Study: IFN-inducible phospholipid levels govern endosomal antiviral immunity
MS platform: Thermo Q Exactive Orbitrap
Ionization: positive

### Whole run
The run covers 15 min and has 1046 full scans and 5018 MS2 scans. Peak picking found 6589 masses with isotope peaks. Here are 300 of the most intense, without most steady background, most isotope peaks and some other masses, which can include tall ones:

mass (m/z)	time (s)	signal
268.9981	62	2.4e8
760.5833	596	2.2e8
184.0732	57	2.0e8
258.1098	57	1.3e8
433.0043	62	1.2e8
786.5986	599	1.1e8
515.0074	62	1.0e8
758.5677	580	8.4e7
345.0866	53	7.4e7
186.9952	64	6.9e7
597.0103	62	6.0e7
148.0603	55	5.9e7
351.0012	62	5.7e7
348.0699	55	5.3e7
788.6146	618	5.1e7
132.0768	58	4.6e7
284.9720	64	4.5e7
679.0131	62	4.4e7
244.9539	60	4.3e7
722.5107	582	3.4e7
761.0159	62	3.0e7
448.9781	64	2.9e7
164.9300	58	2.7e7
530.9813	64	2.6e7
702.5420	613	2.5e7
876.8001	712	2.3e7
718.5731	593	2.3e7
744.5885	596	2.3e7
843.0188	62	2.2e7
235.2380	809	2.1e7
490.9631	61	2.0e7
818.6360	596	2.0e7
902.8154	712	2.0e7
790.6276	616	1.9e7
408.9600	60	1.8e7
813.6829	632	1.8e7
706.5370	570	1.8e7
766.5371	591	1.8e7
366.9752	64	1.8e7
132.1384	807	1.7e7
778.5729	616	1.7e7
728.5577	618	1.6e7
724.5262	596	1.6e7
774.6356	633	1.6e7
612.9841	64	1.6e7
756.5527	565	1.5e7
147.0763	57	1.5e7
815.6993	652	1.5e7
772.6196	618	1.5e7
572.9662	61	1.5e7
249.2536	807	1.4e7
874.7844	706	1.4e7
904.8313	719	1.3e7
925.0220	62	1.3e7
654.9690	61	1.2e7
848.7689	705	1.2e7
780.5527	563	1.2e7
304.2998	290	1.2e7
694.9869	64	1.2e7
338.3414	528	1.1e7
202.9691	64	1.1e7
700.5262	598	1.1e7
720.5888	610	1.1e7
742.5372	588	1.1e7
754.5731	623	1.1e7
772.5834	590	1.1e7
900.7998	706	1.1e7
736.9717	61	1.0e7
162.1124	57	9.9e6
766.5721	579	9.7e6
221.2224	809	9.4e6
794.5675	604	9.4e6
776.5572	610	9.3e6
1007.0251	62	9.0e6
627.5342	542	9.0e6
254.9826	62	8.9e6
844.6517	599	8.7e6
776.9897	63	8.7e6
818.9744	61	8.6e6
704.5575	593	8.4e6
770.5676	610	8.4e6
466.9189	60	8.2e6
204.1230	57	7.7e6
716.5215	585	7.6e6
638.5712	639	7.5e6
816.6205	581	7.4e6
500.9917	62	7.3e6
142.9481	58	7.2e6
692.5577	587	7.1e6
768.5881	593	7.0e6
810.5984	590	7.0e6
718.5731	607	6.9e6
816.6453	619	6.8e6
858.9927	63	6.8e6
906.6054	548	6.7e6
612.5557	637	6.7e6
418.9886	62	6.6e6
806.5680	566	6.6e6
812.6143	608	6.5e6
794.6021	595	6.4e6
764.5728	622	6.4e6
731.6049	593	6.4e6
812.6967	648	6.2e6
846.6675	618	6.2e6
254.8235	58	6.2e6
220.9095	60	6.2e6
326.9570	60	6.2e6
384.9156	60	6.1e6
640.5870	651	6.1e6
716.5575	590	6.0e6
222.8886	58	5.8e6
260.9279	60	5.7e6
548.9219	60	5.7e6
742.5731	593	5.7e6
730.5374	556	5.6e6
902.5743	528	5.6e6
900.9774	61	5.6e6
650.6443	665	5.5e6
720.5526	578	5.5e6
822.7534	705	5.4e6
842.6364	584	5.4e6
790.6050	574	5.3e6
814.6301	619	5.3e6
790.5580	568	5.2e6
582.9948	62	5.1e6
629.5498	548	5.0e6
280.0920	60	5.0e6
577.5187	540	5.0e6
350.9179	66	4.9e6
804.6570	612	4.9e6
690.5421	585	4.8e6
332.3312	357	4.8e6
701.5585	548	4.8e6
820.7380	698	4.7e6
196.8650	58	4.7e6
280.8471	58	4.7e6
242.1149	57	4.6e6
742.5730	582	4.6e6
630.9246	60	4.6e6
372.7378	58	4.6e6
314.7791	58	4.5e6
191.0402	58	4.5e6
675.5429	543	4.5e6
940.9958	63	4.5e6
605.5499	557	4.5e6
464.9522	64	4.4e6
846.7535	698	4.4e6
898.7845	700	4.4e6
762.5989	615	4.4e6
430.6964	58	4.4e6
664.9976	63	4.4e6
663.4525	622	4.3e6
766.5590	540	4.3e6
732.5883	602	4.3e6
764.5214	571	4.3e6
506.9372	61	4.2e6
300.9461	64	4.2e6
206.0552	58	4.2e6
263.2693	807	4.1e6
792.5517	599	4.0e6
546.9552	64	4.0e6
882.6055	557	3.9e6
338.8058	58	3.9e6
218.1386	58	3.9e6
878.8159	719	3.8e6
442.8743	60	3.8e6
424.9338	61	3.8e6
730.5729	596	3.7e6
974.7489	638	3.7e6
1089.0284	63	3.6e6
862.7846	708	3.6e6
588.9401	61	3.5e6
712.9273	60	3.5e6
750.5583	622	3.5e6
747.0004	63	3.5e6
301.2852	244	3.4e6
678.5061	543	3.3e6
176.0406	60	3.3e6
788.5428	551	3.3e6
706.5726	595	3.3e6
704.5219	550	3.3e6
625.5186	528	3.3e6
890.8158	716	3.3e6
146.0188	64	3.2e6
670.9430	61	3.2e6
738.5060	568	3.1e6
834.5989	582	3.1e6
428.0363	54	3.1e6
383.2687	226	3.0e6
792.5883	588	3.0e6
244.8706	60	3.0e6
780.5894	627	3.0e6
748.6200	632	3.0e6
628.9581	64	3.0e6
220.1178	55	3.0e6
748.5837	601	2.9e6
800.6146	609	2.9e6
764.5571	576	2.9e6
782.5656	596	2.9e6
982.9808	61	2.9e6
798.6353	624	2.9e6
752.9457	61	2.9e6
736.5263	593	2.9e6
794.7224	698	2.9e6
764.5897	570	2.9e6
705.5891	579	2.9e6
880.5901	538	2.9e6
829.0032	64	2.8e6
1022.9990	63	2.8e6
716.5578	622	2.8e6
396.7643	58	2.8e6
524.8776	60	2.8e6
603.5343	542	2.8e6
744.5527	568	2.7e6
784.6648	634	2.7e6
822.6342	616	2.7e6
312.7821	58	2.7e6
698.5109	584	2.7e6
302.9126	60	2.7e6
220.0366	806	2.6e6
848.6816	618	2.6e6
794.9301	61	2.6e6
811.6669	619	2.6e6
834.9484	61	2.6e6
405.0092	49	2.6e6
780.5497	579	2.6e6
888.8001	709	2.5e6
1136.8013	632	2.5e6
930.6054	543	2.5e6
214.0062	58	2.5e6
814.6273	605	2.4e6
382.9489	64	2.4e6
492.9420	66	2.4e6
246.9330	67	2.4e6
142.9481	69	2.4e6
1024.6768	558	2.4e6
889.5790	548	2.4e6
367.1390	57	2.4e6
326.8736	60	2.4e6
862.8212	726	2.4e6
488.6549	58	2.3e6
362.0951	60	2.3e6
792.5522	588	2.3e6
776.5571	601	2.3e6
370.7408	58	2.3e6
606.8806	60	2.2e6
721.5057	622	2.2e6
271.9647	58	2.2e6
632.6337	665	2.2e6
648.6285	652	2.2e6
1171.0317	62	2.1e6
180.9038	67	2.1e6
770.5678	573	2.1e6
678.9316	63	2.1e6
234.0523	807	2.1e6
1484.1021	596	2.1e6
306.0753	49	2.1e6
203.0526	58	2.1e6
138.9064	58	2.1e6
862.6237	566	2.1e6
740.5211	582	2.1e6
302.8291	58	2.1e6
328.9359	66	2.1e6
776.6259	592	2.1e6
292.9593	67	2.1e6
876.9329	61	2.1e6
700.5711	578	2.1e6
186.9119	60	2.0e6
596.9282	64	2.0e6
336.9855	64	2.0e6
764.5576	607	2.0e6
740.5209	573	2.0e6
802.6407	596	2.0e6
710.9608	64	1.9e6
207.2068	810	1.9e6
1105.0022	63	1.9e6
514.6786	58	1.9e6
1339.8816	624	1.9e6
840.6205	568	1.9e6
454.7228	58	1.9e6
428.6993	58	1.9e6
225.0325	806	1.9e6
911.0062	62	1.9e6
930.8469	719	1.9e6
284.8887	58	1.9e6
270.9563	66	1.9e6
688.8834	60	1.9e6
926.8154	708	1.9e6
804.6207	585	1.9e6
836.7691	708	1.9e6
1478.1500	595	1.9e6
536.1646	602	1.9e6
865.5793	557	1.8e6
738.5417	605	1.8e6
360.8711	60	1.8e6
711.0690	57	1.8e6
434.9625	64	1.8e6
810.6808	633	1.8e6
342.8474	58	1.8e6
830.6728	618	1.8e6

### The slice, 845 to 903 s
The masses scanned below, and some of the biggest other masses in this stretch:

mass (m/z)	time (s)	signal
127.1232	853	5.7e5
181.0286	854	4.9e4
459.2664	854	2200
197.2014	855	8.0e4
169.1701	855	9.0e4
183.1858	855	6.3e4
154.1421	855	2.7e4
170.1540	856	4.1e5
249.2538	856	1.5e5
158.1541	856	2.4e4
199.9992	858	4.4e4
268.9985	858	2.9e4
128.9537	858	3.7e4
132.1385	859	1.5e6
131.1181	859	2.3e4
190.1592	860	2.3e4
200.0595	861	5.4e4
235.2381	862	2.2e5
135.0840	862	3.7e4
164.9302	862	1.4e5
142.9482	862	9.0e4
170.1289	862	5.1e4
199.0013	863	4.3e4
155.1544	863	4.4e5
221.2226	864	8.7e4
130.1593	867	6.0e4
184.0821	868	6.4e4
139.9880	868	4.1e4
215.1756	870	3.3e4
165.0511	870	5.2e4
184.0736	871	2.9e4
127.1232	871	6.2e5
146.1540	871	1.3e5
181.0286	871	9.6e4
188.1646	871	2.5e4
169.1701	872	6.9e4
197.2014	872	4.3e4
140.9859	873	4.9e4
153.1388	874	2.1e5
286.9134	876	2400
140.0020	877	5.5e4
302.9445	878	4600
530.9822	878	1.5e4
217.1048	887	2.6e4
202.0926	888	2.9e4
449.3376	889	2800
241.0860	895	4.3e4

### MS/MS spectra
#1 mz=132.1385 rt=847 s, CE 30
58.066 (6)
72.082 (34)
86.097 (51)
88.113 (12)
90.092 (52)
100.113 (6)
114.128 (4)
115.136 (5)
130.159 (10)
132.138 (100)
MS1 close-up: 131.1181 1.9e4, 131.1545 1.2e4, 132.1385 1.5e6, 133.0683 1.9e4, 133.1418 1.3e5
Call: Ion C7H18NO+, likely [M+H]+ of C7H17NO; structure open. (p = 0.77).
Chance of each structure for C7H17NO [M+H]+: N-methyl-N-propylpropan-1-amine oxide, CCC[N+](C)([O-])CCC (in silico): 0.13 | other: 0.87
Assigned peaks: 132.138: precursor | 114.128: C7H16N+ (loss of H2O) | 100.113: C6H14N+ (loss of CH4O) | 90.092: C4H12NO+ (loss of C3H6) | 88.113: C5H14N+ (loss of C2H4O) | 86.097: C5H12N+ (loss of C2H6O) | 72.082: C4H10N+ (loss of C3H8O) | 58.066: C3H8N+ (loss of C4H10O)

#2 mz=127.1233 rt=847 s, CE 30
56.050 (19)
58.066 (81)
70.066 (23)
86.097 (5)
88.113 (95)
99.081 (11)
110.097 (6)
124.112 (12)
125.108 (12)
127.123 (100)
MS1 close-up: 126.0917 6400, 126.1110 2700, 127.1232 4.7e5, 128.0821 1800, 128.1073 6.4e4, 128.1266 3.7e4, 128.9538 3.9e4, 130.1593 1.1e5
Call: Ion C7H15N2+, likely [M+H]+ of C7H14N2; structure open. (p = 0.70).
Assigned peaks: 127.123: precursor | 110.097: C7H12N+ (loss of NH3) | 88.113: C5H14N+ (loss of C2HN) | 86.097: C5H12N+ (loss of C2H3N) | 70.066: C4H8N+ (loss of C3H7N) | 58.066: C3H8N+ (loss of C4H7N) | 56.050: C3H6N+ (loss of C4H9N)

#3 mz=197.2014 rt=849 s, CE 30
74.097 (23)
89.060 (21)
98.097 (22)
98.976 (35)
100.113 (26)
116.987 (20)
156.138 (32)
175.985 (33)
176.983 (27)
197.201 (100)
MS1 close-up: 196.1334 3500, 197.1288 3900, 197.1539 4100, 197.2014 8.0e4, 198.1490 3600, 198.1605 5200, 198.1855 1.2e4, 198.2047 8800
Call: Best ion formula, uncertain: C12H25N2+. A better scan would help confirm this. Some main peaks are unassigned, so the spectrum may be mixed.

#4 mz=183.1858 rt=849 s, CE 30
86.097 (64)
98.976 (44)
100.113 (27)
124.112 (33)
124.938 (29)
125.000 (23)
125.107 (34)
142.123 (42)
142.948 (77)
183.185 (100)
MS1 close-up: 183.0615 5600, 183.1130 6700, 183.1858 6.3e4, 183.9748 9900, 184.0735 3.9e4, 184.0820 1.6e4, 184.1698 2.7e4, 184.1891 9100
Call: Best ion formula, uncertain: C11H23N2+.

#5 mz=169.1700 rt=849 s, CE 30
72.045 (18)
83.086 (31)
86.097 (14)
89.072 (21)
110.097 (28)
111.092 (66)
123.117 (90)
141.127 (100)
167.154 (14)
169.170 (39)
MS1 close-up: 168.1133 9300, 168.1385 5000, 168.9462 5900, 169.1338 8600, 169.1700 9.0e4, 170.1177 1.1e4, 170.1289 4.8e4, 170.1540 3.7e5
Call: Best ion formula, uncertain: C10H21N2+. (p = 0.56).
Assigned peaks: 169.170: precursor | 123.117: C9H15+ (loss of CH6N2) | 111.092: C6H11N2+ (loss of C4H10) | 110.097: C7H12N+ (loss of C3H9N) | 86.097: C5H12N+ (loss of C5H9N) | 83.086: C6H11+ (loss of C4H10N2)

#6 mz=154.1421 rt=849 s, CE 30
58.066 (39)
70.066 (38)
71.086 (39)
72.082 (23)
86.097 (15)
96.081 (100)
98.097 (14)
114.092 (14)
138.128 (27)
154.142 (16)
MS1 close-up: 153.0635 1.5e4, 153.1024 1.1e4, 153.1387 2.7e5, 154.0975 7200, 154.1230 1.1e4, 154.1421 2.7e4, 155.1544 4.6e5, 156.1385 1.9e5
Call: Ion formula C9H17N2+; adduct and structure open. The selected precursor is its M+1 isotope peak. (p = 0.92) The spectrum may be mixed.

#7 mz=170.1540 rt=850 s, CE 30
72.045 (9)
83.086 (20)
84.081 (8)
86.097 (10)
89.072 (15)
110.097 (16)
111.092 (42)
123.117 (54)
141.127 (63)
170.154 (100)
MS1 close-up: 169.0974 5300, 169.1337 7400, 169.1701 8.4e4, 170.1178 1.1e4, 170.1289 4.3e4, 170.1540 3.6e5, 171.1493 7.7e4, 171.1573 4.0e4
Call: Ion C10H20NO+, likely [M+H]+ of C10H19NO; structure open. (p = 0.81).
Assigned peaks: 170.154: precursor | 141.127: C9H17O+ (loss of CH3N) | 123.117: C9H15+ (loss of CH5NO) | 110.097: C7H12N+ (loss of C3H8O) | 86.097: C5H12N+ (loss of C5H8O) | 84.081: C5H10N+ (loss of C5H10O) | 83.086: C6H11+ (loss of C4H9NO) | 72.045: C3H6NO+ (loss of C7H14)

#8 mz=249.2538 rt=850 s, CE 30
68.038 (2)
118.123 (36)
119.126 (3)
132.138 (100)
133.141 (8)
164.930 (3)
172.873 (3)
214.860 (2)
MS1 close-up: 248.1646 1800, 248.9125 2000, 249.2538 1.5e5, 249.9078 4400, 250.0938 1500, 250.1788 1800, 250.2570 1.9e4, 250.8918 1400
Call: Low-mass fragments fit 132.138 C7H18NO+, 118.123 C6H16NO+.

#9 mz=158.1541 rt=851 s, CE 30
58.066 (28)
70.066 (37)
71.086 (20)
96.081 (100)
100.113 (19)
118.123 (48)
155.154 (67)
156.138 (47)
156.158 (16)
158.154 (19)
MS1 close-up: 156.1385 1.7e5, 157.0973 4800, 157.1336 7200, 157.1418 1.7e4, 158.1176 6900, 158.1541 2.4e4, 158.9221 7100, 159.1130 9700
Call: Ion C9H20NO+, likely [M+H]+ of C9H19NO; structure open. (p = 0.73) The spectrum may be mixed.
Assigned peaks: 158.154: precursor | 118.123: C6H16NO+ (loss of C3H4) | 100.113: C6H14N+ (loss of C3H6O) | 96.081: C6H10N+ | 71.086: C5H11+ (loss of C4H9NO) | 70.066: C4H8N+ (loss of C5H12O) | 58.066: C3H8N+

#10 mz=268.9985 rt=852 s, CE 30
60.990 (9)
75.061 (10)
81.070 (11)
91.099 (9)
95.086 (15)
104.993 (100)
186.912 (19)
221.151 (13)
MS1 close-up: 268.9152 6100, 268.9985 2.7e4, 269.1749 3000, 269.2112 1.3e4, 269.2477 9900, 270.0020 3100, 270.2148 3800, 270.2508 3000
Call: Reads as salt cluster ion (C6H9O6Na4+). (p = 0.97) The spectrum may be mixed.

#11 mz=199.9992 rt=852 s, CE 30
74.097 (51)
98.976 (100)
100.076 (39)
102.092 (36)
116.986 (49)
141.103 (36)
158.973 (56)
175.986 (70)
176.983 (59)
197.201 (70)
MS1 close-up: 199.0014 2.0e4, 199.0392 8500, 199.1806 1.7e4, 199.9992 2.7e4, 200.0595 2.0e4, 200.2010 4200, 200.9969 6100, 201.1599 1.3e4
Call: Reads as inorganic or metal-containing ion. A better scan would help confirm this. (p = 0.78) The spectrum may be mixed.

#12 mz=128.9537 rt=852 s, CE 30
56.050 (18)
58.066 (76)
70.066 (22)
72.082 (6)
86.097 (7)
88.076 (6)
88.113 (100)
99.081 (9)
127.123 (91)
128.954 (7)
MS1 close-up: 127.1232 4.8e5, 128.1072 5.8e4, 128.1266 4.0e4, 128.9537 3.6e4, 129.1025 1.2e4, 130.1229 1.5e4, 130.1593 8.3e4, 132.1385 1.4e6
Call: Unknown.

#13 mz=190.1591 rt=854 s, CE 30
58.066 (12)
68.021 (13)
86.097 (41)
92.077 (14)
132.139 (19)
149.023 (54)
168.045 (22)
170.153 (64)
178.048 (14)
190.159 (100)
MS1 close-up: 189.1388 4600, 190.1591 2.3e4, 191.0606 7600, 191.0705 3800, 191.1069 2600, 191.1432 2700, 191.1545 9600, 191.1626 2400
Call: Mass differences fit HF to 170.153. Low-mass fragments fit 86.097 C5H12N+, 58.066 C3H8N+.

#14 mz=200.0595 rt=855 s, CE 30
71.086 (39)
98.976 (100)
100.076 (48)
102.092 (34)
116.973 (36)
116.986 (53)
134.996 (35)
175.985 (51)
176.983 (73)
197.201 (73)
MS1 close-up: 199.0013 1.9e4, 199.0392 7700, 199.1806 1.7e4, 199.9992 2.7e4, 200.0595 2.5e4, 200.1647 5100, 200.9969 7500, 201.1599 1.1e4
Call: Low-mass fragments fit 102.092 C5H12NO+, 71.086 C5H11+. The spectrum may be mixed.

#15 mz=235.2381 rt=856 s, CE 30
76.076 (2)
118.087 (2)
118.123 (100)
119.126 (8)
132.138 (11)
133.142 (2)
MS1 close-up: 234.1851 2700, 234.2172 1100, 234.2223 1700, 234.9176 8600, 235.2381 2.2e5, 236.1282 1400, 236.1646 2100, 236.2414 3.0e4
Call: Best ion formula, uncertain: C12H31N2O2+. The call may need more than this one scan. (p = 0.67).
Assigned peaks: 132.138: C7H18NO+ | 118.123: C6H16NO+

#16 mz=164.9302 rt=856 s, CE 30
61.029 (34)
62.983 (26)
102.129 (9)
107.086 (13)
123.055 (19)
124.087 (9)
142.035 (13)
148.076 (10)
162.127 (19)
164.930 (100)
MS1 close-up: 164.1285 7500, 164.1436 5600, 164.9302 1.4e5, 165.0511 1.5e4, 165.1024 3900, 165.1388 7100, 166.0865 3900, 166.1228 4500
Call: Not annotated.

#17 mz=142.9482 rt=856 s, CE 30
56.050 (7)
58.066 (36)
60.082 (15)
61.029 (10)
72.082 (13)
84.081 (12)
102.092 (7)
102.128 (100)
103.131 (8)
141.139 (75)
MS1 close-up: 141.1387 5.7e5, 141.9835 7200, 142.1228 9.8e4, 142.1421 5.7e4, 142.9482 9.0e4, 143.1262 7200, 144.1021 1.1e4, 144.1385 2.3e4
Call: Unknown.

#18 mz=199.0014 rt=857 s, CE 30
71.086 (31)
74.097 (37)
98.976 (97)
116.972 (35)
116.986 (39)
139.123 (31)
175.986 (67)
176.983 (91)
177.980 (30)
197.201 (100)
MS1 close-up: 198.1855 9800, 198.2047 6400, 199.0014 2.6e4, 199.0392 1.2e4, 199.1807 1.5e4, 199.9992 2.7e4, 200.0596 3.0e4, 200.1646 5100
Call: Reads as inorganic or metal-containing ion. A better scan would help confirm this. (p = 0.78) The spectrum may be mixed.

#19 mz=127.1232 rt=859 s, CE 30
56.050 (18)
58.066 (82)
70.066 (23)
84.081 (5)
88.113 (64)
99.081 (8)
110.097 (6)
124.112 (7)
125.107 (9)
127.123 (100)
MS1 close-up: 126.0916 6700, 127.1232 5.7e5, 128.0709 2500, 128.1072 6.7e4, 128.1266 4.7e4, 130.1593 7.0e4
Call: Ion C7H15N2+, likely [M+H]+ of C7H14N2; structure open. (p = 0.71).
Assigned peaks: 127.123: precursor | 110.097: C7H12N+ (loss of NH3) | 88.113: C5H14N+ (loss of C2HN) | 84.081: C5H10N+ (loss of C2H5N) | 70.066: C4H8N+ (loss of C3H7N) | 58.066: C3H8N+ (loss of C4H7N) | 56.050: C3H6N+ (loss of C4H9N)

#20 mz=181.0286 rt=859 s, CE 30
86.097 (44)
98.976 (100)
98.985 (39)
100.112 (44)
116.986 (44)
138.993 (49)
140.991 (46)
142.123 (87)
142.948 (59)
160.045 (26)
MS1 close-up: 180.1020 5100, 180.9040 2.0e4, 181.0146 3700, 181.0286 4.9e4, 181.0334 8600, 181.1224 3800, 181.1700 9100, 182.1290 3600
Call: Unknown. The spectrum may be mixed.

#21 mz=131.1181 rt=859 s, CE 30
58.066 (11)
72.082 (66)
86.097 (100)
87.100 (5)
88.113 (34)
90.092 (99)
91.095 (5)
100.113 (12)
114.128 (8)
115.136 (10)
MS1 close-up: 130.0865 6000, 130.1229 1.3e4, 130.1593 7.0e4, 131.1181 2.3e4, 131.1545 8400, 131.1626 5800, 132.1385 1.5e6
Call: Ion formula C6H15N2O+; adduct and structure open. (p = 1.00). Likely class: Organonitrogen compounds.
Assigned peaks: 90.092: C4H12NO+ (loss of C2H3N) | 88.113: C5H14N+ (loss of HNCO) | 86.097: C5H12N+ (loss of CH3NO) | 72.082: C4H10N+ (loss of C2H5NO) | 58.066: C3H8N+ (loss of C3H7NO)

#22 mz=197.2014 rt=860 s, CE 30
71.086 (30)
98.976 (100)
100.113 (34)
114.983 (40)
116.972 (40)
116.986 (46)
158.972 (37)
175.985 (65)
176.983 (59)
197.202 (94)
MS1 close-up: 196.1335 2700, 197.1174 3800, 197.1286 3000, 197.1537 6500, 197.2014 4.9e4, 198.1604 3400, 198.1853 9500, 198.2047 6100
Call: Best ion formula, uncertain: C12H25N2+. The call may need more than this one scan. Some main peaks are unassigned, so the spectrum may be mixed.

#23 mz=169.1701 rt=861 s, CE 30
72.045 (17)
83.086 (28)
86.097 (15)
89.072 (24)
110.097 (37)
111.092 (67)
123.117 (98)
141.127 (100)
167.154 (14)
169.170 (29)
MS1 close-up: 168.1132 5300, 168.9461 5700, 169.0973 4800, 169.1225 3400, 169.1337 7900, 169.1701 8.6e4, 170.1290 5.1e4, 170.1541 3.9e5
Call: Best ion formula, uncertain: C10H21N2+. (p = 0.56).
Assigned peaks: 169.170: precursor | 123.117: C9H15+ (loss of CH6N2) | 111.092: C6H11N2+ (loss of C4H10) | 110.097: C7H12N+ (loss of C3H9N) | 86.097: C5H12N+ (loss of C5H9N) | 83.086: C6H11+ (loss of C4H10N2)

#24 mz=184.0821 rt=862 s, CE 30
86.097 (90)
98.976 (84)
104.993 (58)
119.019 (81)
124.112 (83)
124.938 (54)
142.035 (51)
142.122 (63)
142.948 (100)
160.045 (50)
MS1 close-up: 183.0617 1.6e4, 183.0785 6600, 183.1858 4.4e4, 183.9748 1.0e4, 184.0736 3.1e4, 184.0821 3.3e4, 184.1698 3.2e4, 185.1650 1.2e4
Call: Mass differences fit C3H6 to 142.035. The spectrum may be mixed.

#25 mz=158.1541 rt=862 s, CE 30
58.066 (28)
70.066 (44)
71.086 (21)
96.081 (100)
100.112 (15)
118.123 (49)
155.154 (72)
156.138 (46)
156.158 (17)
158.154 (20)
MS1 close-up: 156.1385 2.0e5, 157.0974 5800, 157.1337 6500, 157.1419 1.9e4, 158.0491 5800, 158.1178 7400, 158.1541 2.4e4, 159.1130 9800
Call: Ion C9H20NO+, likely [M+H]+ of C9H19NO; structure open. (p = 0.73) The spectrum may be mixed.
Assigned peaks: 158.154: precursor | 118.123: C6H16NO+ (loss of C3H4) | 100.112: C6H14N+ (loss of C3H6O) | 96.081: C6H10N+ | 71.086: C5H11+ (loss of C4H9NO) | 70.066: C4H8N+ (loss of C5H12O) | 58.066: C3H8N+

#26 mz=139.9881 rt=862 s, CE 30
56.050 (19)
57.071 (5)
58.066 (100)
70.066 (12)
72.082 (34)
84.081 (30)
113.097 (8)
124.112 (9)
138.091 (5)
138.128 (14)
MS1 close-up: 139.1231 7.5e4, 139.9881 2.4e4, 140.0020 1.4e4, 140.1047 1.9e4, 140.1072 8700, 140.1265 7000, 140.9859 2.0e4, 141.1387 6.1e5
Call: No confident match or formula. The spectrum may be mixed.

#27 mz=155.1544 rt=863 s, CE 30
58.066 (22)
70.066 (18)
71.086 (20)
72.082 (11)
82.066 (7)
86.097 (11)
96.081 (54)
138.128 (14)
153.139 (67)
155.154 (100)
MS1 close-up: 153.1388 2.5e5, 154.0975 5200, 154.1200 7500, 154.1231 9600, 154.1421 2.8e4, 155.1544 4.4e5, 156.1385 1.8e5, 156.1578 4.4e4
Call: Ion formula C9H19N2+; adduct and structure open. (p = 0.98).
Assigned peaks: 155.154: precursor | 138.128: C9H16N+ (loss of NH3) | 96.081: C6H10N+ (loss of C3H9N) | 86.097: C5H12N+ (loss of C4H7N) | 82.066: C5H8N+ (loss of C4H11N) | 72.082: C4H10N+ (loss of C5H9N) | 71.086: C5H11+ (loss of C4H8N2) | 70.066: C4H8N+ (loss of C5H11N) | 58.066: C3H8N+ (loss of C6H11N)

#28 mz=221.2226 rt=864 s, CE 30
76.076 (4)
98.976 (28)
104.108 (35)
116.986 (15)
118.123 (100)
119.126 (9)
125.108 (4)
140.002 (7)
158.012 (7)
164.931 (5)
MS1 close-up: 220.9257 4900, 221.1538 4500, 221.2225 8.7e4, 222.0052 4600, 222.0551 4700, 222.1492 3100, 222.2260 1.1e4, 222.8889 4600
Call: Low-mass fragments fit 118.123 C6H16NO+, 104.108 C5H14NO+.

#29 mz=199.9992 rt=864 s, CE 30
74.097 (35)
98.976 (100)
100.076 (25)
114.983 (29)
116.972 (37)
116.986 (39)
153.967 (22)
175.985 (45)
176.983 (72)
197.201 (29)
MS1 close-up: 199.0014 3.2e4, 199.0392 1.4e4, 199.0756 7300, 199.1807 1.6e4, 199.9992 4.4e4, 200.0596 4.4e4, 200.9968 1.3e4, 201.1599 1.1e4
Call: Reads as inorganic or metal-containing ion. (p = 0.80) The spectrum may be mixed.

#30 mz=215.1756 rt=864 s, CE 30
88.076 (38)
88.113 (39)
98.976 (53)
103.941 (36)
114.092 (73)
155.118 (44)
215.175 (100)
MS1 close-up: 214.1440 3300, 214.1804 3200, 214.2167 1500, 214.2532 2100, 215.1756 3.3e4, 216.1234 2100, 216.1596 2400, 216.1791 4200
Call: Ion C11H23N2O2+, likely [M+H]+ of C11H22N2O2; structure open. (p = 0.75).
Assigned peaks: 215.175: precursor | 155.118: C8H15N2O+ (loss of C3H8O) | 114.092: C6H12NO+ | 88.113: C5H14N+ | 88.076: C4H10NO+

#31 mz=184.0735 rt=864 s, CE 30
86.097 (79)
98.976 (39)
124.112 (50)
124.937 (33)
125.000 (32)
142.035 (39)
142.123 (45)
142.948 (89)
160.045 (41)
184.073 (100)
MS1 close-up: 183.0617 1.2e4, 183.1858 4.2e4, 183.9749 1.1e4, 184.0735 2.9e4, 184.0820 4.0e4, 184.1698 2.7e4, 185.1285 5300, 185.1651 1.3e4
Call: Best ion formula, uncertain: C5H15NO4P+. The call may need more than this one scan. Some main peaks are unassigned, so the spectrum may be mixed. The spectrum may be mixed.

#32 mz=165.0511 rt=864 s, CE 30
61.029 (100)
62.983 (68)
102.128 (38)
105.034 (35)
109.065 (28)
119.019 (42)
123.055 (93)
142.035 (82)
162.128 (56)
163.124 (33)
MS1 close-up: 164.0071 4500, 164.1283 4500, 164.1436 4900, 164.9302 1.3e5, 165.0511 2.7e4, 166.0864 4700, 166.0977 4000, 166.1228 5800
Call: Low-mass fragments fit 109.065 C7H9O+, 61.029 C2H5O2+. The spectrum may be mixed.

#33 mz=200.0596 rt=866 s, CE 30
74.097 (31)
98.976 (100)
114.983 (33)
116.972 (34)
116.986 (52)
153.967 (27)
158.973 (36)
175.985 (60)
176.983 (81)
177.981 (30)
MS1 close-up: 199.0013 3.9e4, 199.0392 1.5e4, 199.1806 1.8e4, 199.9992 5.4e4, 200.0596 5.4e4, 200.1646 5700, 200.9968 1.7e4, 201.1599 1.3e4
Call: Low-mass fragments fit 74.097 C4H12N+. The spectrum may be mixed.

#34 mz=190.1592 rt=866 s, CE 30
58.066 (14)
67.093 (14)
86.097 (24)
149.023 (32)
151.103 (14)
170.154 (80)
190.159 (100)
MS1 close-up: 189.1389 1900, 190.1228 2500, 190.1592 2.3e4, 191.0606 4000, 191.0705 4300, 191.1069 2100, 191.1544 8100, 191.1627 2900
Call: Mass differences fit HF to 170.154. Low-mass fragments fit 86.097 C5H12N+, 58.066 C3H8N+.

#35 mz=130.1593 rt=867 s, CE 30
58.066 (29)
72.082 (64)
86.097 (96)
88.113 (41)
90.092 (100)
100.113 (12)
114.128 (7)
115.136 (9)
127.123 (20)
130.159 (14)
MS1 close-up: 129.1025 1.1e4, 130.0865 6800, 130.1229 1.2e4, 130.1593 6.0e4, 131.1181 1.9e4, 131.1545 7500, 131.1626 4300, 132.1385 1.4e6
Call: Ion formula C8H20N+; adduct and structure open. (p = 0.95).
Chance of each structure for C8H20N [M]+: diethyl-methyl-propylazanium, CCC[N+](C)(CC)CC: 0.06 | Tetraethylammonium, CC[N+](CC)(CC)CC: 0.04 | other: 0.90
Assigned peaks: 130.159: precursor | 114.128: C7H16N+ (loss of CH4) | 100.113: C6H14N+ (loss of C2H6) | 88.113: C5H14N+ (loss of C3H6) | 86.097: C5H12N+ (loss of C3H8) | 72.082: C4H10N+ (loss of C4H10) | 58.066: C3H8N+ (loss of C5H12)

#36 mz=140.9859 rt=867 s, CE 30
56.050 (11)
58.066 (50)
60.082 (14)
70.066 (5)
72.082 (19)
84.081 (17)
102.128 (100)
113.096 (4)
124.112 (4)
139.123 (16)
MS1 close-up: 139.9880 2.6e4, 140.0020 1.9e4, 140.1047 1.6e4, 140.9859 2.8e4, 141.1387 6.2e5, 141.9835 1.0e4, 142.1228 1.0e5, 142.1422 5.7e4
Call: Unknown. The spectrum may be mixed.

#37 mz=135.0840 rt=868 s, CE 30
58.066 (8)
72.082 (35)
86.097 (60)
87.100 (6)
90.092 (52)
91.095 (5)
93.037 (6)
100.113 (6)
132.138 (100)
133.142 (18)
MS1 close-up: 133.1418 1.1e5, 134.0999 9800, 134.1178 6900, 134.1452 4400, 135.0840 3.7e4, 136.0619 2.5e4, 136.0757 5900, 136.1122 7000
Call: Low-mass fragments fit 72.082 C4H10N+, 58.066 C3H8N+.

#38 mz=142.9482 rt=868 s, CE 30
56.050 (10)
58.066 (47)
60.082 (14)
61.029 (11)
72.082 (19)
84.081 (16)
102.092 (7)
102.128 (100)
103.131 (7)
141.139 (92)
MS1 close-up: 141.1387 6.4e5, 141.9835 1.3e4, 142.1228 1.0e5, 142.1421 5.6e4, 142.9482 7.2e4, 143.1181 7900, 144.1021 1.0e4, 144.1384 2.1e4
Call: Not annotated.

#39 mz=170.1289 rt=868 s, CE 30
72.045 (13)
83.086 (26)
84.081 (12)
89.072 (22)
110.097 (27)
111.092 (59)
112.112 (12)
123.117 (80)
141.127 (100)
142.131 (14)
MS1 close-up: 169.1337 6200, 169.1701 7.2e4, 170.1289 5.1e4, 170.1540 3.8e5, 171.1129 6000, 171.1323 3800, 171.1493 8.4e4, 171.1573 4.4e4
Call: Best ion formula, uncertain: C8H16N3O+. (p = 0.59) The spectrum may be mixed.
Assigned peaks: 112.112: C7H14N+ (loss of CH2N2O) | 111.092: C6H11N2+ (loss of C2H5NO) | 110.097: C7H12N+ (loss of CH4N2O) | 89.072: C3H9N2O+ (loss of C5H7N) | 84.081: C5H10N+ (loss of C3H6N2O) | 83.086: C6H11+ (loss of C2H5N3O) | 72.045: C3H6NO+ (loss of C5H10N2)

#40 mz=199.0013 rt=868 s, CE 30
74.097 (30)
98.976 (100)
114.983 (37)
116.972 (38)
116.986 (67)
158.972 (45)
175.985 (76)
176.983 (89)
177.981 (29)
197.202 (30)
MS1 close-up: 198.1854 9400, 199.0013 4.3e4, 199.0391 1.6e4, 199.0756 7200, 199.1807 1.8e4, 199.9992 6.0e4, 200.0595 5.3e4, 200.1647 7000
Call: Reads as inorganic or metal-containing ion. (p = 0.80) The spectrum may be mixed.

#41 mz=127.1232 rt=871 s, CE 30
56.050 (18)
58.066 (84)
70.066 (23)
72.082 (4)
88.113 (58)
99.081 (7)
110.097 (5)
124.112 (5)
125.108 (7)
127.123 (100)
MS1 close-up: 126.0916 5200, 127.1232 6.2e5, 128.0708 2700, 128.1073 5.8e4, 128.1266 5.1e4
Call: Ion C7H15N2+, likely [M+H]+ of C7H14N2; structure open. (p = 0.71).
Assigned peaks: 127.123: precursor | 110.097: C7H12N+ (loss of NH3) | 88.113: C5H14N+ (loss of C2HN) | 72.082: C4H10N+ (loss of C3H5N) | 70.066: C4H8N+ (loss of C3H7N) | 58.066: C3H8N+ (loss of C4H7N) | 56.050: C3H6N+ (loss of C4H9N)

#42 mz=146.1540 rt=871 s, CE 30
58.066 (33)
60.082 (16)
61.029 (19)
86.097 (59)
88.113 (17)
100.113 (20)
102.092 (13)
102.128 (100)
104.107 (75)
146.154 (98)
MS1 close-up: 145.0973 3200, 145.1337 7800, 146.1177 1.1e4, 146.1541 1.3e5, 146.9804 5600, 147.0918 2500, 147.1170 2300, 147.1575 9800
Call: Ion formula C8H20NO+; adduct and structure open. (p = 0.93). Likely class: Organonitrogen compounds.
Assigned peaks: 146.154: precursor | 104.107: C5H14NO+ (loss of C3H6) | 102.128: C6H16N+ (loss of C2H4O) | 102.092: C5H12NO+ (loss of C3H8) | 100.113: C6H14N+ (loss of C2H6O) | 88.113: C5H14N+ (loss of C3H6O) | 86.097: C5H12N+ (loss of C3H8O) | 60.082: C3H10N+ (loss of C5H10O) | 58.066: C3H8N+ (loss of C5H12O)

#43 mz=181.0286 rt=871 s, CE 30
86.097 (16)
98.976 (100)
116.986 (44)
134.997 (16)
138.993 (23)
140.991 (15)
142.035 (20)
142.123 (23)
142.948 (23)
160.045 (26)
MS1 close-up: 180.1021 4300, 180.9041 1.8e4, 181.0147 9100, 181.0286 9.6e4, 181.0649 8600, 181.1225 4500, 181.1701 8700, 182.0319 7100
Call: Reads as calcium adduct ion (CaC6H9N2O2+). (p = 0.68)

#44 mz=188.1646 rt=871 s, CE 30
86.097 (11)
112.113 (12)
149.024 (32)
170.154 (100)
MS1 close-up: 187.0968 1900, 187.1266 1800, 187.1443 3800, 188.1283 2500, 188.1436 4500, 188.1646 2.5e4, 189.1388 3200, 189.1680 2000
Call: Ion formula C10H22NO2+; adduct and structure open. (p = 1.00).
Assigned peaks: 170.154: C10H20NO+ (loss of H2O) | 112.113: C7H14N+ (loss of C3H8O2) | 86.097: C5H12N+

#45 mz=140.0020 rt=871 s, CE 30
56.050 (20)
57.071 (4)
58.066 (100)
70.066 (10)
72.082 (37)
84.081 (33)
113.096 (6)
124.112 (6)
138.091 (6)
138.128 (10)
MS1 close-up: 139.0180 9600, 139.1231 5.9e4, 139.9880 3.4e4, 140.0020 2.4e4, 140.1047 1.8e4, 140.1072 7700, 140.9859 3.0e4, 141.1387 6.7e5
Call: Not annotated. The spectrum may be mixed.

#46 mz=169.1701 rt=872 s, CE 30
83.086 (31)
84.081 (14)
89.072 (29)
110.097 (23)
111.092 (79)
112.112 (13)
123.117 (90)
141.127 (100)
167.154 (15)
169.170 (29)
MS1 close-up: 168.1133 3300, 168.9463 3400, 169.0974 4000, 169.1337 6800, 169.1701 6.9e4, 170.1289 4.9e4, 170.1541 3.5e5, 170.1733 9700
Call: Best ion formula, uncertain: C10H21N2+. (p = 0.56).
Assigned peaks: 169.170: precursor | 123.117: C9H15+ (loss of CH6N2) | 112.112: C7H14N+ (loss of C3H7N) | 111.092: C6H11N2+ (loss of C4H10) | 110.097: C7H12N+ (loss of C3H9N) | 84.081: C5H10N+ (loss of C5H11N) | 83.086: C6H11+ (loss of C4H10N2)

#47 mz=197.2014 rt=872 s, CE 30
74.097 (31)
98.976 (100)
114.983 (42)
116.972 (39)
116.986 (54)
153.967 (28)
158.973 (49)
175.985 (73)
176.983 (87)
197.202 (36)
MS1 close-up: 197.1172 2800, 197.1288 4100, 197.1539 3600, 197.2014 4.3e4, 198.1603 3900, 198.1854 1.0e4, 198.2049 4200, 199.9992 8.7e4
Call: Best ion formula, uncertain: C12H25N2+. The call may need more than this one scan. Some main peaks are unassigned, so the spectrum may be mixed.

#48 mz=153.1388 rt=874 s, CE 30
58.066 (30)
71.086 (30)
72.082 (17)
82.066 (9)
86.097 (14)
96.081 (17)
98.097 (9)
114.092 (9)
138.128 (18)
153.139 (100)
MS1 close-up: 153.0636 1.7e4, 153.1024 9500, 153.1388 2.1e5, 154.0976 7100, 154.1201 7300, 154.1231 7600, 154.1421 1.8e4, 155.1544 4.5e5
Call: Ion formula C9H17N2+; adduct and structure open. (p = 0.99).
Assigned peaks: 153.139: precursor | 98.097: C6H12N+ (loss of C3H5N) | 96.081: C6H10N+ (loss of C3H7N) | 86.097: C5H12N+ (loss of C4H5N) | 82.066: C5H8N+ (loss of C4H9N) | 72.082: C4H10N+ (loss of C5H7N) | 71.086: C5H11+ (loss of C4H6N2) | 58.066: C3H8N+ (loss of C6H9N)

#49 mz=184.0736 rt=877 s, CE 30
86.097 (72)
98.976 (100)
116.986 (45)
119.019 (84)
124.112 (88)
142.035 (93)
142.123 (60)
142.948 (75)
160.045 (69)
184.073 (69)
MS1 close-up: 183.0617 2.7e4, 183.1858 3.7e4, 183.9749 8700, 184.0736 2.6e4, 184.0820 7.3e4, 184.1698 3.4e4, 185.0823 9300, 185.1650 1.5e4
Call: Best ion formula, uncertain: C5H15NO4P+. The call may need more than this one scan. Some main peaks are unassigned, so the spectrum may be mixed. The spectrum may be mixed.

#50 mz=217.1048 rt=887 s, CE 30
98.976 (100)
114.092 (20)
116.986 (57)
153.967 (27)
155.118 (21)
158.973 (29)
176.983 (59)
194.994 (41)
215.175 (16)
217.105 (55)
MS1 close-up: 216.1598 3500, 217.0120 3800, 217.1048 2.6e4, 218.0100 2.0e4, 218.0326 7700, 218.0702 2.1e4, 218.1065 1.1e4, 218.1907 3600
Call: Low-mass fragments fit 114.092 C6H12NO+.

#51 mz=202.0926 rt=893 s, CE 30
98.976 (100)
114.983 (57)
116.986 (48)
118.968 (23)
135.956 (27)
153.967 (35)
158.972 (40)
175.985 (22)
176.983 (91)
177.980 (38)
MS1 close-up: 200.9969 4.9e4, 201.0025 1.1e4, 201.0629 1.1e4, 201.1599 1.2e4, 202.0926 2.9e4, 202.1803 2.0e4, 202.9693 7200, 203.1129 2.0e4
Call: No confident match or formula. The spectrum may be mixed.

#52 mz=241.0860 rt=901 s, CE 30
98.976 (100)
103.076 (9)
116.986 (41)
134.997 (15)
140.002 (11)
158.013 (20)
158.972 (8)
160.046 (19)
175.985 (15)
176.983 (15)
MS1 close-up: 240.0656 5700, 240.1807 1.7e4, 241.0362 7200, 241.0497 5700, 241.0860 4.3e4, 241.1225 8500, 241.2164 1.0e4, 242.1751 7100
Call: Low-mass fragments fit 103.076 C5H11O2+. The spectrum may be mixed.

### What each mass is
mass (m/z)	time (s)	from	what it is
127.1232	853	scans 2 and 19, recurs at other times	probably C7H14N2 [M+H]+ (perhaps background, or a peak's tail)
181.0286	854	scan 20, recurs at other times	not assigned (perhaps background, or a peak's tail)
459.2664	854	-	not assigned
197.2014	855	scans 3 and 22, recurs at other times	tentatively C12H25N2+ (the spectrum may be mixed) (perhaps background, or a peak's tail)
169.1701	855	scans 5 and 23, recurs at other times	tentatively C10H21N2+ (perhaps background, or a peak's tail)
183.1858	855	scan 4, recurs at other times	tentatively C11H23N2+ (perhaps background, or a peak's tail)
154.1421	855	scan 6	perhaps an isotope peak of C9H17N2+
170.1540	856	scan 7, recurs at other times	probably C10H19NO [M+H]+ (perhaps background, or a peak's tail)
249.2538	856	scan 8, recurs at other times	not assigned (perhaps background, or a peak's tail)
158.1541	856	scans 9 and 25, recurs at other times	probably C9H19NO [M+H]+ (the spectrum may be mixed) (perhaps background, or a peak's tail)
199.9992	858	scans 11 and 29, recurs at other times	probably an inorganic or metal-containing ion (perhaps background, or a peak's tail)
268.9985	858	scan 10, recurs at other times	probably a salt cluster ion (perhaps background, or a peak's tail)
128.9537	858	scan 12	not assigned
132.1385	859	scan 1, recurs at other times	probably C7H17NO [M+H]+ (perhaps background, or a peak's tail)
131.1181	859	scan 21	C6H15N2O+
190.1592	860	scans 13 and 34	not assigned
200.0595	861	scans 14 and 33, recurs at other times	not assigned (perhaps background, or a peak's tail)
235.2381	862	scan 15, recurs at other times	tentatively C12H31N2O2+ (perhaps background, or a peak's tail)
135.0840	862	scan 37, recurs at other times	not assigned (perhaps background, or a peak's tail)
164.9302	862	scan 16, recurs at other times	not assigned (perhaps background, or a peak's tail)
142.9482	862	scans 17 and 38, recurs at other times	not assigned (perhaps background, or a peak's tail)
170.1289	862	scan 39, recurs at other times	tentatively C8H16N3O+ (the spectrum may be mixed) (perhaps background, or a peak's tail)
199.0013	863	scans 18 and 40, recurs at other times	probably an inorganic or metal-containing ion (perhaps background, or a peak's tail)
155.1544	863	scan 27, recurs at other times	C9H19N2+ (perhaps background, or a peak's tail)
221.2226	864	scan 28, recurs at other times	not assigned (perhaps background, or a peak's tail)
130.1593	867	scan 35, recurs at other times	C8H20N+ (perhaps background, or a peak's tail)
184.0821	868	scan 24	not assigned
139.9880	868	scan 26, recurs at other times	not assigned (perhaps background, or a peak's tail)
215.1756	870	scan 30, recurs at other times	probably C11H22N2O2 [M+H]+ (perhaps background, or a peak's tail)
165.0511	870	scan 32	not assigned
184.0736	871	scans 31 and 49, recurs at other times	tentatively C5H15NO4P+ (the spectrum may be mixed) (perhaps background, or a peak's tail)
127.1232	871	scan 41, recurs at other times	probably C7H14N2 [M+H]+ (perhaps background, or a peak's tail)
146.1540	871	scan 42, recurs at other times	C8H20NO+ (perhaps background, or a peak's tail)
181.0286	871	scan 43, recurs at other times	probably a calcium adduct ion (perhaps background, or a peak's tail)
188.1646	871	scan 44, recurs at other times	C10H22NO2+ (perhaps background, or a peak's tail)
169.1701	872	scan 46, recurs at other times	tentatively C10H21N2+ (perhaps background, or a peak's tail)
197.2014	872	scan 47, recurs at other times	tentatively C12H25N2+ (the spectrum may be mixed) (perhaps background, or a peak's tail)
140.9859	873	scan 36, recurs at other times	not assigned (perhaps background, or a peak's tail)
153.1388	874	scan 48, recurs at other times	C9H17N2+ (perhaps background, or a peak's tail)
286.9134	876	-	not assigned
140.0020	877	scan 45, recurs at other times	not assigned (perhaps background, or a peak's tail)
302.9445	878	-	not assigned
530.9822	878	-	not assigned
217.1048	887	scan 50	not assigned
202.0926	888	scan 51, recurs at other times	not assigned (perhaps background, or a peak's tail)
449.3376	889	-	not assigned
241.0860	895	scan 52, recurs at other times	not assigned (perhaps background, or a peak's tail)